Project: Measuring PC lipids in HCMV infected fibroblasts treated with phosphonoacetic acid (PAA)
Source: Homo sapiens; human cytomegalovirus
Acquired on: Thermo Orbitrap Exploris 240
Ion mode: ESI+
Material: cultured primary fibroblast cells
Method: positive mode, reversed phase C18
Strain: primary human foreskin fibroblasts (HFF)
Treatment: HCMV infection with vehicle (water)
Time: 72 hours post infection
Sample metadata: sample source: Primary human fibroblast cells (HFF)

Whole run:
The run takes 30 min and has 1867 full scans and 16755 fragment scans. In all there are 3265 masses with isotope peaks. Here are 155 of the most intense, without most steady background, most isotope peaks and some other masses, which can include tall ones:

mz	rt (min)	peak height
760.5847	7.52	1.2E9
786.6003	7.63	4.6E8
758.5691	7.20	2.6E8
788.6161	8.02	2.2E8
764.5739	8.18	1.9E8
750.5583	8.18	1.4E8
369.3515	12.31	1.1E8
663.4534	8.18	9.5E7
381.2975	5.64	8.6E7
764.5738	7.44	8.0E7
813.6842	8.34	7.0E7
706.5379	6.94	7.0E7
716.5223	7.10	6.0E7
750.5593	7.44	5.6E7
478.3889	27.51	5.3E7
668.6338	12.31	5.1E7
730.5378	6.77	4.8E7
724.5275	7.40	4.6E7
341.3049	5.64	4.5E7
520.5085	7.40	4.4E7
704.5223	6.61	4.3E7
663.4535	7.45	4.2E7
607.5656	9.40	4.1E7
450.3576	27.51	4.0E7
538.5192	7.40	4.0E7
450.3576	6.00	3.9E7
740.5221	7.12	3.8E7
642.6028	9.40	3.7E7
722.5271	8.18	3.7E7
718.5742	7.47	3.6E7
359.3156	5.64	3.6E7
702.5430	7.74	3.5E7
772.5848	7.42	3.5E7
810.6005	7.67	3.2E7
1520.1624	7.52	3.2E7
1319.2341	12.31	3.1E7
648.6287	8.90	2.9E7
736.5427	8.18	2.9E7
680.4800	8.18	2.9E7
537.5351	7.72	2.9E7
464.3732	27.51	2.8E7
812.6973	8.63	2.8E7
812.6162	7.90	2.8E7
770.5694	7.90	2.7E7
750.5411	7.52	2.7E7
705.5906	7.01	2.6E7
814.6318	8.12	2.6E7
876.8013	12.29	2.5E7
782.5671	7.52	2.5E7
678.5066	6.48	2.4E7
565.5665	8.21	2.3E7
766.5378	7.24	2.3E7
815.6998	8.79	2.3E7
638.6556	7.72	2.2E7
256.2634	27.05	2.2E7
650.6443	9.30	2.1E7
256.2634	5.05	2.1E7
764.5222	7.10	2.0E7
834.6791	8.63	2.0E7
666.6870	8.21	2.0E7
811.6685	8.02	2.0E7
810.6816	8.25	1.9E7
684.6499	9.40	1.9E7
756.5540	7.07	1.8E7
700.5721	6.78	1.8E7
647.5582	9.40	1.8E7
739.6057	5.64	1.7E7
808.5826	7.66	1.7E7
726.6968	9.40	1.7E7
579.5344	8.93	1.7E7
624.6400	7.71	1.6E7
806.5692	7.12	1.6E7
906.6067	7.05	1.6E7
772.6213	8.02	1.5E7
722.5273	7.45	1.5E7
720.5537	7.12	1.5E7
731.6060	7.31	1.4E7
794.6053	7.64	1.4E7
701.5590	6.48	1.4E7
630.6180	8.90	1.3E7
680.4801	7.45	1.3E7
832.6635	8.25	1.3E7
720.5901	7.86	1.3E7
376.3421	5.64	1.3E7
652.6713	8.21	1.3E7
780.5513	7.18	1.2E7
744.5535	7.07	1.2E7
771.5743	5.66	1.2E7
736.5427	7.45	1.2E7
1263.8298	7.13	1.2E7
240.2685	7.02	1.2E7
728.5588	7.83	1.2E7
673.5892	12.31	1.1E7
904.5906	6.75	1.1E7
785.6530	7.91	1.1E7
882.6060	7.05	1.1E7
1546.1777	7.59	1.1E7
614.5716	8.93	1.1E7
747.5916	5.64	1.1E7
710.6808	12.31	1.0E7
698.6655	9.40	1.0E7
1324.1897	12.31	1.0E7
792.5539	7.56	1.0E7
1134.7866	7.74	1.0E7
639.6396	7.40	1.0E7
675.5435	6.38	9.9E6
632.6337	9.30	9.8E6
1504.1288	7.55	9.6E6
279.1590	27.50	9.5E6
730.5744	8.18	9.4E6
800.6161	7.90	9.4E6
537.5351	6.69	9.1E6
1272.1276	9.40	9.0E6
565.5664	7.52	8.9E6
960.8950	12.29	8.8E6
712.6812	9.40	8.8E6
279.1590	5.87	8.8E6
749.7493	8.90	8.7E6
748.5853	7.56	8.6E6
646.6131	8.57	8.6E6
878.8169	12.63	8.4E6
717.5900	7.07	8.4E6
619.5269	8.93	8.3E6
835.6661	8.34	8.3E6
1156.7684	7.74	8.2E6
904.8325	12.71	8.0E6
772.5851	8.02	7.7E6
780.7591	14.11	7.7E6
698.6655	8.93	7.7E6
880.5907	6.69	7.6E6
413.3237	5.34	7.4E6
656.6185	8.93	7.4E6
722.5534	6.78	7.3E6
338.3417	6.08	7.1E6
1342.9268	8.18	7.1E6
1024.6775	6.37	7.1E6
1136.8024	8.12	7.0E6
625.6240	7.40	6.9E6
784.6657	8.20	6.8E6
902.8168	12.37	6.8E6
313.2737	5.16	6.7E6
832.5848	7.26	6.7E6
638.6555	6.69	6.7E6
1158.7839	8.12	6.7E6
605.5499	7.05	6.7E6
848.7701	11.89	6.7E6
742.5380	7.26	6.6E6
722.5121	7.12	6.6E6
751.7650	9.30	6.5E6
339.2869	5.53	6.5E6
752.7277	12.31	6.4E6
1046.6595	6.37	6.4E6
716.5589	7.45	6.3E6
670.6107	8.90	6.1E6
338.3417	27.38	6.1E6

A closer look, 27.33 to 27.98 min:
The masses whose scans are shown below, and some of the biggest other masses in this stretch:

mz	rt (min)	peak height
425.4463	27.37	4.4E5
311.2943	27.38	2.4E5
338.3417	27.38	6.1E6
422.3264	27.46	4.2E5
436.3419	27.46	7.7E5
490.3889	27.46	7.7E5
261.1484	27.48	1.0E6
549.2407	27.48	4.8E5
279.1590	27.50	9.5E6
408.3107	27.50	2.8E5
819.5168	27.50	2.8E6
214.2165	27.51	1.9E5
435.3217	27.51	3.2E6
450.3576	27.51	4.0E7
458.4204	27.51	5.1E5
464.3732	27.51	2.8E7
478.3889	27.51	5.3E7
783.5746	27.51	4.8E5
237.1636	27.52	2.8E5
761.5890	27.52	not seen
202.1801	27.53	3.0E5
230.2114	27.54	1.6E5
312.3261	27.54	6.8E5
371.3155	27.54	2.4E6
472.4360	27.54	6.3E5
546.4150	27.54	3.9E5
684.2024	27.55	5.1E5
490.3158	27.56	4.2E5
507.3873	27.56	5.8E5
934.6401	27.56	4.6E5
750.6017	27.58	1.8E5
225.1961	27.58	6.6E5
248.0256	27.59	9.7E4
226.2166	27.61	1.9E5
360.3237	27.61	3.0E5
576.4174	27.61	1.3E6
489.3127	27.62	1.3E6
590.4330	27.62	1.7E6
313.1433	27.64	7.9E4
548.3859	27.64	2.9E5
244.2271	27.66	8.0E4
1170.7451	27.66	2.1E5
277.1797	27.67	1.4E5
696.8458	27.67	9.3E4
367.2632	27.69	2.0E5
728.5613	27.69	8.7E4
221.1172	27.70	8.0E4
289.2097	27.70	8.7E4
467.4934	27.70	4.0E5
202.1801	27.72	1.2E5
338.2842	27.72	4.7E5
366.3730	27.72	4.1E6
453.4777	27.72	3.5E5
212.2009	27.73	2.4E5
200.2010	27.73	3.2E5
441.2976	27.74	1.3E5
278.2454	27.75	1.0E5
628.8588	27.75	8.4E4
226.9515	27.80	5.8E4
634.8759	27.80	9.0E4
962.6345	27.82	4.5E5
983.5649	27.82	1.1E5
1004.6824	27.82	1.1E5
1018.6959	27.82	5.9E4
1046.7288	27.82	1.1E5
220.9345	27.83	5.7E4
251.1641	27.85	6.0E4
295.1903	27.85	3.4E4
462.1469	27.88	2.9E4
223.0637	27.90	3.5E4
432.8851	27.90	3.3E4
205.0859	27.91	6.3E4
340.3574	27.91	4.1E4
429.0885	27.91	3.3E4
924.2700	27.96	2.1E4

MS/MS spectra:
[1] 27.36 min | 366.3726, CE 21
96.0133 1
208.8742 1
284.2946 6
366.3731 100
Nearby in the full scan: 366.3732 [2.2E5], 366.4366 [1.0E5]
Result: Best ion formula, uncertain: C24H48NO+. Confidence 0.82.
Peak assignments:
  284.2946: C18H38NO+
  366.3731: C24H48NO+ (precursor)

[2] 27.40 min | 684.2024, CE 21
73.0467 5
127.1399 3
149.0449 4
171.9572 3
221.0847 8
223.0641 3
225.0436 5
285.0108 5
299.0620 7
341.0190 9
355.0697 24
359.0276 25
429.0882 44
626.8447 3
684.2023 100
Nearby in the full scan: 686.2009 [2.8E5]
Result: Likely siloxane background ion. Confidence 0.95.

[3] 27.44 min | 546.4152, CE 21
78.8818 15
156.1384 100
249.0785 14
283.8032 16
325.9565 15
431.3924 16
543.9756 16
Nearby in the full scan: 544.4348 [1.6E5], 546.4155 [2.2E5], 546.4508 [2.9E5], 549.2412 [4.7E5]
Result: Tentative formulas, best first: C33H56NO5+, score 0.14. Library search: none. The spectrum may be mixed.

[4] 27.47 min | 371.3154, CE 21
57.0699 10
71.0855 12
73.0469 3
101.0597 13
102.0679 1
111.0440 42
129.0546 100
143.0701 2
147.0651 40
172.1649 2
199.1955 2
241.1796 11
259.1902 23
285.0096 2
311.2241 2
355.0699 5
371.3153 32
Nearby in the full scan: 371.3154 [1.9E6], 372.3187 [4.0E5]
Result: Neutral formula C22H42O4 ([M+H]+); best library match Di(2-ethylhexyl) adipate, SMILES CCCCC(CC)COC(=O)CCCCC(=O)OCC(CC)CCCC.
Peak assignments:
  57.0699: C4H9+ (*CCCC)
  71.0855: C5H11+
  101.0597: C5H9O2+
  111.0440: C6H7O2+
  129.0546: C6H9O3+
  147.0651: C6H11O4+
  241.1796: C14H25O3+ (*C(=O)CCCCC(=O)OCC(CC)CCCC)
  259.1902: C14H27O4+ (*OC(=O)CCCCC(=O)OCC(CC)CCCC)
  371.3153: C22H43O4+ (precursor)

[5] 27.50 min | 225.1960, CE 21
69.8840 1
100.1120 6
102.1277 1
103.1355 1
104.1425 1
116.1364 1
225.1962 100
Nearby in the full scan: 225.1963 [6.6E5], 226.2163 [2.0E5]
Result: [M+H]+ of C13H24N2O; best candidate, uncertain: Dicyclohexylurea, O=C(NC1CCCCC1)NC1CCCCC1. Confidence 0.52.
Possible structures for C13H24N2O [M+H]+ (probability):
  Dicyclohexylurea, O=C(NC1CCCCC1)NC1CCCCC1: 0.52
  something else: 0.48
Peak assignments:
  100.1120: C6H14N+
  102.1277: C6H16N+
  225.1962: C13H25N2O+ (precursor)

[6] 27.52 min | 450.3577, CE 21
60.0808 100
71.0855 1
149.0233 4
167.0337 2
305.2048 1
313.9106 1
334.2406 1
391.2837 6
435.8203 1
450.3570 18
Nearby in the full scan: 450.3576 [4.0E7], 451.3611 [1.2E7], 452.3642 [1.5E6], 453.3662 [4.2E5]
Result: Ion formula C27H48NO4+; adduct and structure open. Confidence 0.97.
Peak assignments:
  60.0808: C3H10N+
  149.0233: C8H5O3+
  391.2837: C24H39O4+
  450.3570: C27H48NO4+ (precursor)

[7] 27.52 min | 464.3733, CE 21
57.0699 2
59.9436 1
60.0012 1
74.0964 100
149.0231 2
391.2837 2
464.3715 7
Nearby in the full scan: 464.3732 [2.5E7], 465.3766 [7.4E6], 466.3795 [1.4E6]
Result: Best ion formula, uncertain: C28H50NO4+. Confidence 0.78.
Peak assignments:
  74.0964: C4H12N+
  464.3715: C28H50NO4+ (precursor)

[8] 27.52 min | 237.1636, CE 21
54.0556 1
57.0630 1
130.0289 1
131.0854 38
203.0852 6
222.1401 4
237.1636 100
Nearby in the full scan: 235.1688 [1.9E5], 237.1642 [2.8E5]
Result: Best ion formula, uncertain: C18H21+. Confidence 0.78.
Peak assignments:
  131.0854: C10H11+
  222.1401: C17H18+•
  237.1636: C18H21+ (precursor)

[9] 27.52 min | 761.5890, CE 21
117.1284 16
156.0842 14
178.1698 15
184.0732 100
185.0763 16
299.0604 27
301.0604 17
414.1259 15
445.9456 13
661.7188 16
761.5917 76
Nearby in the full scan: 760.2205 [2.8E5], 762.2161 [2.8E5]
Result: Ion formula C42H83NO8P+; adduct and structure open. What was isolated is the M+1 isotope of that ion.

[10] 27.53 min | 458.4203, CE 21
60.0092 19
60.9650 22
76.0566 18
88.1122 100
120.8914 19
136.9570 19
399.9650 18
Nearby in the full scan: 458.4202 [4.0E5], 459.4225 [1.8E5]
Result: Best ion formula, uncertain: C27H56NO4+. A better scan would help confirm this.

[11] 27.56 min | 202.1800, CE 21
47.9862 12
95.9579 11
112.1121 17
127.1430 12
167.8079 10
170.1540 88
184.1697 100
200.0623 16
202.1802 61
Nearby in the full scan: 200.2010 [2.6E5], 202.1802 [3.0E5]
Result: Ion C11H24NO2+, likely [M+H]+ of C11H23NO2; structure open. Confidence 0.96.
Possible structures for C11H23NO2 [M+H]+ (probability):
  11-aminoundecanoicacid, NCCCCCCCCCCC(=O)O: 0.11
  something else: 0.89
Peak assignments:
  112.1121: C7H14N+
  170.1540: C10H20NO+
  184.1697: C11H22NO+
  202.1802: C11H24NO2+ (precursor)

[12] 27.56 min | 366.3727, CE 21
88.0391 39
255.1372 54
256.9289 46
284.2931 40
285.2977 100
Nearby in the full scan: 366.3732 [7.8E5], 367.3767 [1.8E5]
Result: Ion formula C24H48NO+; adduct and structure open. A better scan would help confirm this. Some main peaks are unassigned, so the spectrum may be mixed.

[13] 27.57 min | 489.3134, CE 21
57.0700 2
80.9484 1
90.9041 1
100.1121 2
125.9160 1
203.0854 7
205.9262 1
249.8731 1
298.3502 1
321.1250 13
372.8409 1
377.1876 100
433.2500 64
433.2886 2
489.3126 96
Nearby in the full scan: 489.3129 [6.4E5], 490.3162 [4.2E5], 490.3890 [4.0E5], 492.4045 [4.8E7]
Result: Ion C29H46O4P+, likely [M+H]+ of C29H45O4P; structure open. Confidence 0.91.
Possible structures for C29H45O4P [M+H]+ (probability):
  bis(2,4-ditert-butylphenyl) methyl phosphate, COP(=O)(Oc1ccc(C(C)(C)C)cc1C(C)(C)C)Oc1ccc(C(C)(C)C)cc1C(C)(C)C: 0.20
  something else: 0.80
Peak assignments:
  203.0854: C16H11+
  321.1250: C17H22O4P+
  377.1876: C21H30O4P+
  433.2500: C25H38O4P+
  489.3126: C29H46O4P+ (precursor)

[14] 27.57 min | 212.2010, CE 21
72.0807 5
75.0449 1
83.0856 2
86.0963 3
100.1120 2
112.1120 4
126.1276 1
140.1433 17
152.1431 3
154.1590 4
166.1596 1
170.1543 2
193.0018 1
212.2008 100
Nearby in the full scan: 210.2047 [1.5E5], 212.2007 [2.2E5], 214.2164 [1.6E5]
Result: Ion formula C13H26NO+; adduct and structure open. Confidence 0.99.
Peak assignments:
  72.0807: C4H10N+
  83.0856: C6H11+
  86.0963: C5H12N+
  100.1120: C6H14N+
  112.1120: C7H14N+
  126.1276: C8H16N+
  140.1433: C9H18N+
  152.1431: C10H18N+
  154.1590: C10H20N+
  166.1596: C11H20N+
  170.1543: C10H20NO+
  212.2008: C13H26NO+ (precursor)

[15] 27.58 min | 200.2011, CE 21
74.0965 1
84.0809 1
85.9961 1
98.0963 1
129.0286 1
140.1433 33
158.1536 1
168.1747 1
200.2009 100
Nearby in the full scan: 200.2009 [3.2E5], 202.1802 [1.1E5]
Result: Ion formula C12H26NO+; adduct and structure open. Confidence 1.00.
Peak assignments:
  74.0965: C4H12N+
  140.1433: C9H18N+
  200.2009: C12H26NO+ (precursor)

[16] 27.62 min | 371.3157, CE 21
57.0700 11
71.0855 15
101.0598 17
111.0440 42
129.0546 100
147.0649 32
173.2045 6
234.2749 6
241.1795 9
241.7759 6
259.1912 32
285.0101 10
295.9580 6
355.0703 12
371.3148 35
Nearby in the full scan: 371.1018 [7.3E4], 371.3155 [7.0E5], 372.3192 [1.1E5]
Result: Neutral formula C22H42O4 ([M+H]+); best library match Di(2-ethylhexyl) adipate, SMILES CCCCC(CC)COC(=O)CCCCC(=O)OCC(CC)CCCC. No standard was run, so an isomer is possible.
Peak assignments:
  57.0700: C4H9+ (*CCCC)
  71.0855: C5H11+
  101.0598: C5H9O2+
  111.0440: C6H7O2+
  129.0546: C6H9O3+
  147.0649: C6H11O4+
  241.1795: C14H25O3+ (*C(=O)CCCCC(=O)OCC(CC)CCCC)
  259.1912: C14H27O4+ (*OC(=O)CCCCC(=O)OCC(CC)CCCC)
  371.3148: C22H43O4+ (precursor)

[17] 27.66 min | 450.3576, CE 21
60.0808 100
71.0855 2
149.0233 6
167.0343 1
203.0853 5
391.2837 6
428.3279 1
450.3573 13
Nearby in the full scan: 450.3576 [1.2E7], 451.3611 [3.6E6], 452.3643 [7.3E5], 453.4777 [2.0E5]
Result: Ion formula C27H48NO4+; adduct and structure open. Confidence 0.97.
Peak assignments:
  60.0808: C3H10N+
  149.0233: C8H5O3+
  391.2837: C24H39O4+
  450.3573: C27H48NO4+ (precursor)

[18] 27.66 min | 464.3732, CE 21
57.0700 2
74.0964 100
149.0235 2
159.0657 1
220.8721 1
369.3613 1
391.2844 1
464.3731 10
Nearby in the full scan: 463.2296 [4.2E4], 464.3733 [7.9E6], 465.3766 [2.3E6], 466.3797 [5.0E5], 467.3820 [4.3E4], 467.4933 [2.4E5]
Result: Best ion formula, uncertain: C28H50NO4+. Confidence 0.78.
Peak assignments:
  74.0964: C4H12N+
  464.3731: C28H50NO4+ (precursor)

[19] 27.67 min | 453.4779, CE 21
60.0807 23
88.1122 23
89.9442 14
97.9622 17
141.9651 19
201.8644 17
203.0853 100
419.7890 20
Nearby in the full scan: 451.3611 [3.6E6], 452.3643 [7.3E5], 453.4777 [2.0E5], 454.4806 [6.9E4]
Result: Tentative formulas, best first: C29H61N2O+, score 0.43. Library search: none.

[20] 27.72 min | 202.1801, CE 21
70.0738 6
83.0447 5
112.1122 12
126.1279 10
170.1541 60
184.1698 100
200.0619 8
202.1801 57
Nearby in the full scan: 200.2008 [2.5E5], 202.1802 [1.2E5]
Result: Ion C11H24NO2+, likely [M+H]+ of C11H23NO2; structure open. Confidence 0.97.
Possible structures for C11H23NO2 [M+H]+ (probability):
  11-aminoundecanoicacid, NCCCCCCCCCCC(=O)O: 0.11
  something else: 0.89
Peak assignments:
  112.1122: C7H14N+
  126.1279: C8H16N+
  170.1541: C10H20NO+
  184.1698: C11H22NO+
  202.1801: C11H24NO2+ (precursor)

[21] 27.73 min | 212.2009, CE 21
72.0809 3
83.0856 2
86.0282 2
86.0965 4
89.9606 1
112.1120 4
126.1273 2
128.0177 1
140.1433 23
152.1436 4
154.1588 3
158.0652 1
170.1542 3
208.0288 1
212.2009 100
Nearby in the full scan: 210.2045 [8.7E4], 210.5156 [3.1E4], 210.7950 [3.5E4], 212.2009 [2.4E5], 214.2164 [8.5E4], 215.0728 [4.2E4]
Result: Ion formula C13H26NO+; adduct and structure open. Confidence 0.99.
Peak assignments:
  72.0809: C4H10N+
  83.0856: C6H11+
  86.0965: C5H12N+
  112.1120: C7H14N+
  126.1273: C8H16N+
  140.1433: C9H18N+
  152.1436: C10H18N+
  154.1588: C10H20N+
  170.1542: C10H20NO+
  212.2009: C13H26NO+ (precursor)

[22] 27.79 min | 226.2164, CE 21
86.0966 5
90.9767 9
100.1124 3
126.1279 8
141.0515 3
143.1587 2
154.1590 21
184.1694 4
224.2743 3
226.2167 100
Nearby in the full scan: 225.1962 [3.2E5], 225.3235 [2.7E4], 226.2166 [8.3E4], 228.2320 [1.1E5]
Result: Ion formula C14H28NO+; adduct and structure open. Confidence 0.99.
Peak assignments:
  86.0966: C5H12N+
  100.1124: C6H14N+
  126.1279: C8H16N+
  154.1590: C10H20N+
  184.1694: C11H22NO+
  226.2167: C14H28NO+ (precursor)

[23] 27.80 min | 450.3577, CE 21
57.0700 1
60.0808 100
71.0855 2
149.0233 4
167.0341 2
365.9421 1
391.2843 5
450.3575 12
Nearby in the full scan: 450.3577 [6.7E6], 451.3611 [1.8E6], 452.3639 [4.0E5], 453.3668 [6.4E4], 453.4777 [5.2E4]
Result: Ion formula C27H48NO4+; adduct and structure open. Confidence 0.97.
Peak assignments:
  60.0808: C3H10N+
  391.2843: C24H39O4+
  450.3575: C27H48NO4+ (precursor)

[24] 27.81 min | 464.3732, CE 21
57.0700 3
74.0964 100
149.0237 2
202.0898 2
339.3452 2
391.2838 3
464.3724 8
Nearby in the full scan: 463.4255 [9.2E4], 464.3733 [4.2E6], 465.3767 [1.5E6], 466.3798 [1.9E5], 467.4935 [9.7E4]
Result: Best ion formula, uncertain: C28H50NO4+. Confidence 0.78.
Peak assignments:
  74.0964: C4H12N+
  464.3724: C28H50NO4+ (precursor)

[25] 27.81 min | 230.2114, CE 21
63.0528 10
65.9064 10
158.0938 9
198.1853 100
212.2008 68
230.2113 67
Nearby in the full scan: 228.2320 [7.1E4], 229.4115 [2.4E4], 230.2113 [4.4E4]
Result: Ion C13H28NO2+, likely [M+H]+ of C13H27NO2; structure open. Confidence 0.79.
Peak assignments:
  198.1853: C12H24NO+
  212.2008: C13H26NO+
  230.2113: C13H28NO2+ (precursor)

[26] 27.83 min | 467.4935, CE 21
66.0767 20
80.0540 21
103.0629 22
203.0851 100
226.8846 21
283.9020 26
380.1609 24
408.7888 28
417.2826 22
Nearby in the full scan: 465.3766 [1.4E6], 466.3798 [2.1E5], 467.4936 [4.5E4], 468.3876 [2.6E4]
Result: Tentative formulas, best first: C30H63N2O+, score 0.12. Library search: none.

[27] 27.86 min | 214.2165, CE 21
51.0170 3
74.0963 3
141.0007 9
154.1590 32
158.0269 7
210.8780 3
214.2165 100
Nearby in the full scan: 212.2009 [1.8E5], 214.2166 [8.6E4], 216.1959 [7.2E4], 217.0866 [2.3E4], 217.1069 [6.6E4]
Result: Ion C13H28NO+, likely [M+H]+ of C13H27NO; structure open. Confidence 0.92.
Peak assignments:
  74.0963: C4H12N+
  154.1590: C10H20N+
  214.2165: C13H28NO+ (precursor)

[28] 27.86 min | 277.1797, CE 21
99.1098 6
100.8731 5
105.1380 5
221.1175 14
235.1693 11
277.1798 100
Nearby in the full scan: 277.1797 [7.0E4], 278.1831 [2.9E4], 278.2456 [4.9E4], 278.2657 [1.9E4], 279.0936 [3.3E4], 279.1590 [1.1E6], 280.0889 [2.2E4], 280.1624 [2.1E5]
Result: Ion formula C17H25O3+; adduct and structure open. Confidence 0.95.
Possible structures for C17H24O3 [M+H]+ (probability):
  COc1cc(CC=C(C)C)c(O)c2c1CCC(C)(C)O2: 0.07
  COc1c2c(cc3c1OC(C)(C)CC3)OC(C)(C)CC2: 0.04
  something else: 0.89
Peak assignments:
  221.1175: C13H17O3+
  235.1693: C15H23O2+
  277.1798: C17H25O3+ (precursor)

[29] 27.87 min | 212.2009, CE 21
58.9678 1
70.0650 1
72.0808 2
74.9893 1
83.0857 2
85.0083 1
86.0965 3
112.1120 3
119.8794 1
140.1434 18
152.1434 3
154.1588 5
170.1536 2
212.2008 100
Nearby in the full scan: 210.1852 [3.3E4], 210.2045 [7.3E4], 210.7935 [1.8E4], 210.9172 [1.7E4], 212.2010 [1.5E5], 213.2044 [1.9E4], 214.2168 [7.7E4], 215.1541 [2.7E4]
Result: Ion formula C13H26NO+; adduct and structure open. Confidence 0.99.
Peak assignments:
  70.0650: C4H8N+
  72.0808: C4H10N+
  83.0857: C6H11+
  86.0965: C5H12N+
  112.1120: C7H14N+
  140.1434: C9H18N+
  152.1434: C10H18N+
  154.1588: C10H20N+
  170.1536: C10H20NO+
  212.2008: C13H26NO+ (precursor)

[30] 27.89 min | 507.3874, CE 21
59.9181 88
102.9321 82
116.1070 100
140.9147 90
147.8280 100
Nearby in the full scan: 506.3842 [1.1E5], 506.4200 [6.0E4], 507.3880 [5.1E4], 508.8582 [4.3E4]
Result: Best ion formula, uncertain: C30H52NO5+. What was isolated is the M+1 isotope of that ion.

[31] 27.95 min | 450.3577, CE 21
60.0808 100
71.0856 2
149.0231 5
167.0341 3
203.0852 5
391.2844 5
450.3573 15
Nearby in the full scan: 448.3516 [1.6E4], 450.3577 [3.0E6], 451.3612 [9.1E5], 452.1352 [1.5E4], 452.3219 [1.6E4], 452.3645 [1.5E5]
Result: Ion formula C27H48NO4+; adduct and structure open. Confidence 0.97.
Peak assignments:
  60.0808: C3H10N+
  149.0231: C8H5O3+
  391.2844: C24H39O4+
  450.3573: C27H48NO4+ (precursor)

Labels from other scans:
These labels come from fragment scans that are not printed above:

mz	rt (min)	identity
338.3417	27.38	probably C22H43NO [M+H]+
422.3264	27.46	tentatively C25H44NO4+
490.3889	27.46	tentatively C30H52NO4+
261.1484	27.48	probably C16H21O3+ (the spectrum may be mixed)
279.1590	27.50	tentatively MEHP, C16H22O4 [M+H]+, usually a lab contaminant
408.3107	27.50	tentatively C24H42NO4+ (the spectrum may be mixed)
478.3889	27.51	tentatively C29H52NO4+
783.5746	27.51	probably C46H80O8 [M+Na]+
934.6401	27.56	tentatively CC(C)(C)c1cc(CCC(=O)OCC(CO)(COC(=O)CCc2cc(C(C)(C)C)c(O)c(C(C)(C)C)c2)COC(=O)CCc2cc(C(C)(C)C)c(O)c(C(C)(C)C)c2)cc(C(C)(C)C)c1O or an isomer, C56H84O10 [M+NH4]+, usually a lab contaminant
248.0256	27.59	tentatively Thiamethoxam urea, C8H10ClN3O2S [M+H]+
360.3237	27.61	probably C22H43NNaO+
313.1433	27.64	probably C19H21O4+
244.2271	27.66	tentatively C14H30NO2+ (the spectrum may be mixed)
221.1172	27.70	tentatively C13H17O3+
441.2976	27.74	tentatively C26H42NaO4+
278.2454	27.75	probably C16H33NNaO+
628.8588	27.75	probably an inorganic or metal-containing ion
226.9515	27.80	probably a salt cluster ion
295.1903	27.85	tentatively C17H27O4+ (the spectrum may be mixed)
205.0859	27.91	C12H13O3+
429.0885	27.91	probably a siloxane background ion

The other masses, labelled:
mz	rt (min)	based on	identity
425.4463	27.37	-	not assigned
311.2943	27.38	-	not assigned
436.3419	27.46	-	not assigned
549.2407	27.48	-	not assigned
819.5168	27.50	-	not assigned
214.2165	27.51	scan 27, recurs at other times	probably C13H27NO [M+H]+ (perhaps background, or a peak's tail)
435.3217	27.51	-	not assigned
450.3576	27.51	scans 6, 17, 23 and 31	C27H48NO4+
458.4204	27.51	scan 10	tentatively C27H56NO4+
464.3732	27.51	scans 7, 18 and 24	tentatively C28H50NO4+
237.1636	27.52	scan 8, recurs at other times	tentatively C18H21+ (perhaps background, or a peak's tail)
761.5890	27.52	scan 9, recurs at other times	perhaps an isotope peak of C42H83NO8P+ (not in the survey scan, so doubtful) (perhaps background, or a peak's tail)
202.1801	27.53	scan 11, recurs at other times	probably C11H23NO2 [M+H]+ (perhaps background, or a peak's tail)
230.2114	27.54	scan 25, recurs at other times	probably C13H27NO2 [M+H]+ (perhaps background, or a peak's tail)
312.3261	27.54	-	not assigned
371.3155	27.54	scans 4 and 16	putatively Di(2-ethylhexyl) adipate, C22H42O4 [M+H]+, usually a lab contaminant
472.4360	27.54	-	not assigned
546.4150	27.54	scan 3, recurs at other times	not assigned (perhaps background, or a peak's tail)
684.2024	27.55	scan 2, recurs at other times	probably a siloxane background ion (perhaps background, or a peak's tail)
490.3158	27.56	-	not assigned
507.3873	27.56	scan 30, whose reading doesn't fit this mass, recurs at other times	not assigned (perhaps background, or a peak's tail)
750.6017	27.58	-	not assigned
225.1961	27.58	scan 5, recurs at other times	tentatively Dicyclohexylurea, C13H24N2O [M+H]+, usually a lab contaminant (perhaps background, or a peak's tail)
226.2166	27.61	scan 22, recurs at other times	C14H28NO+ (perhaps background, or a peak's tail)
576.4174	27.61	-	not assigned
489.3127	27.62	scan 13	probably C29H45O4P [M+H]+
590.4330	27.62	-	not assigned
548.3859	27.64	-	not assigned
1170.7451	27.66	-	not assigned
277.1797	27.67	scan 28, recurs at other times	C17H25O3+ (perhaps background, or a peak's tail)
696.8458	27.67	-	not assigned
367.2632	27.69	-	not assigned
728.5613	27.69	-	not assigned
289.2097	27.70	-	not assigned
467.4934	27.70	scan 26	not assigned
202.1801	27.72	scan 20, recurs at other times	probably C11H23NO2 [M+H]+ (perhaps background, or a peak's tail)
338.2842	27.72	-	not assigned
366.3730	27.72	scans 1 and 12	tentatively C24H48NO+
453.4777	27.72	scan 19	not assigned
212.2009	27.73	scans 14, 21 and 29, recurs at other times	C13H26NO+ (perhaps background, or a peak's tail)
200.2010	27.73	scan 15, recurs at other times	C12H26NO+ (perhaps background, or a peak's tail)
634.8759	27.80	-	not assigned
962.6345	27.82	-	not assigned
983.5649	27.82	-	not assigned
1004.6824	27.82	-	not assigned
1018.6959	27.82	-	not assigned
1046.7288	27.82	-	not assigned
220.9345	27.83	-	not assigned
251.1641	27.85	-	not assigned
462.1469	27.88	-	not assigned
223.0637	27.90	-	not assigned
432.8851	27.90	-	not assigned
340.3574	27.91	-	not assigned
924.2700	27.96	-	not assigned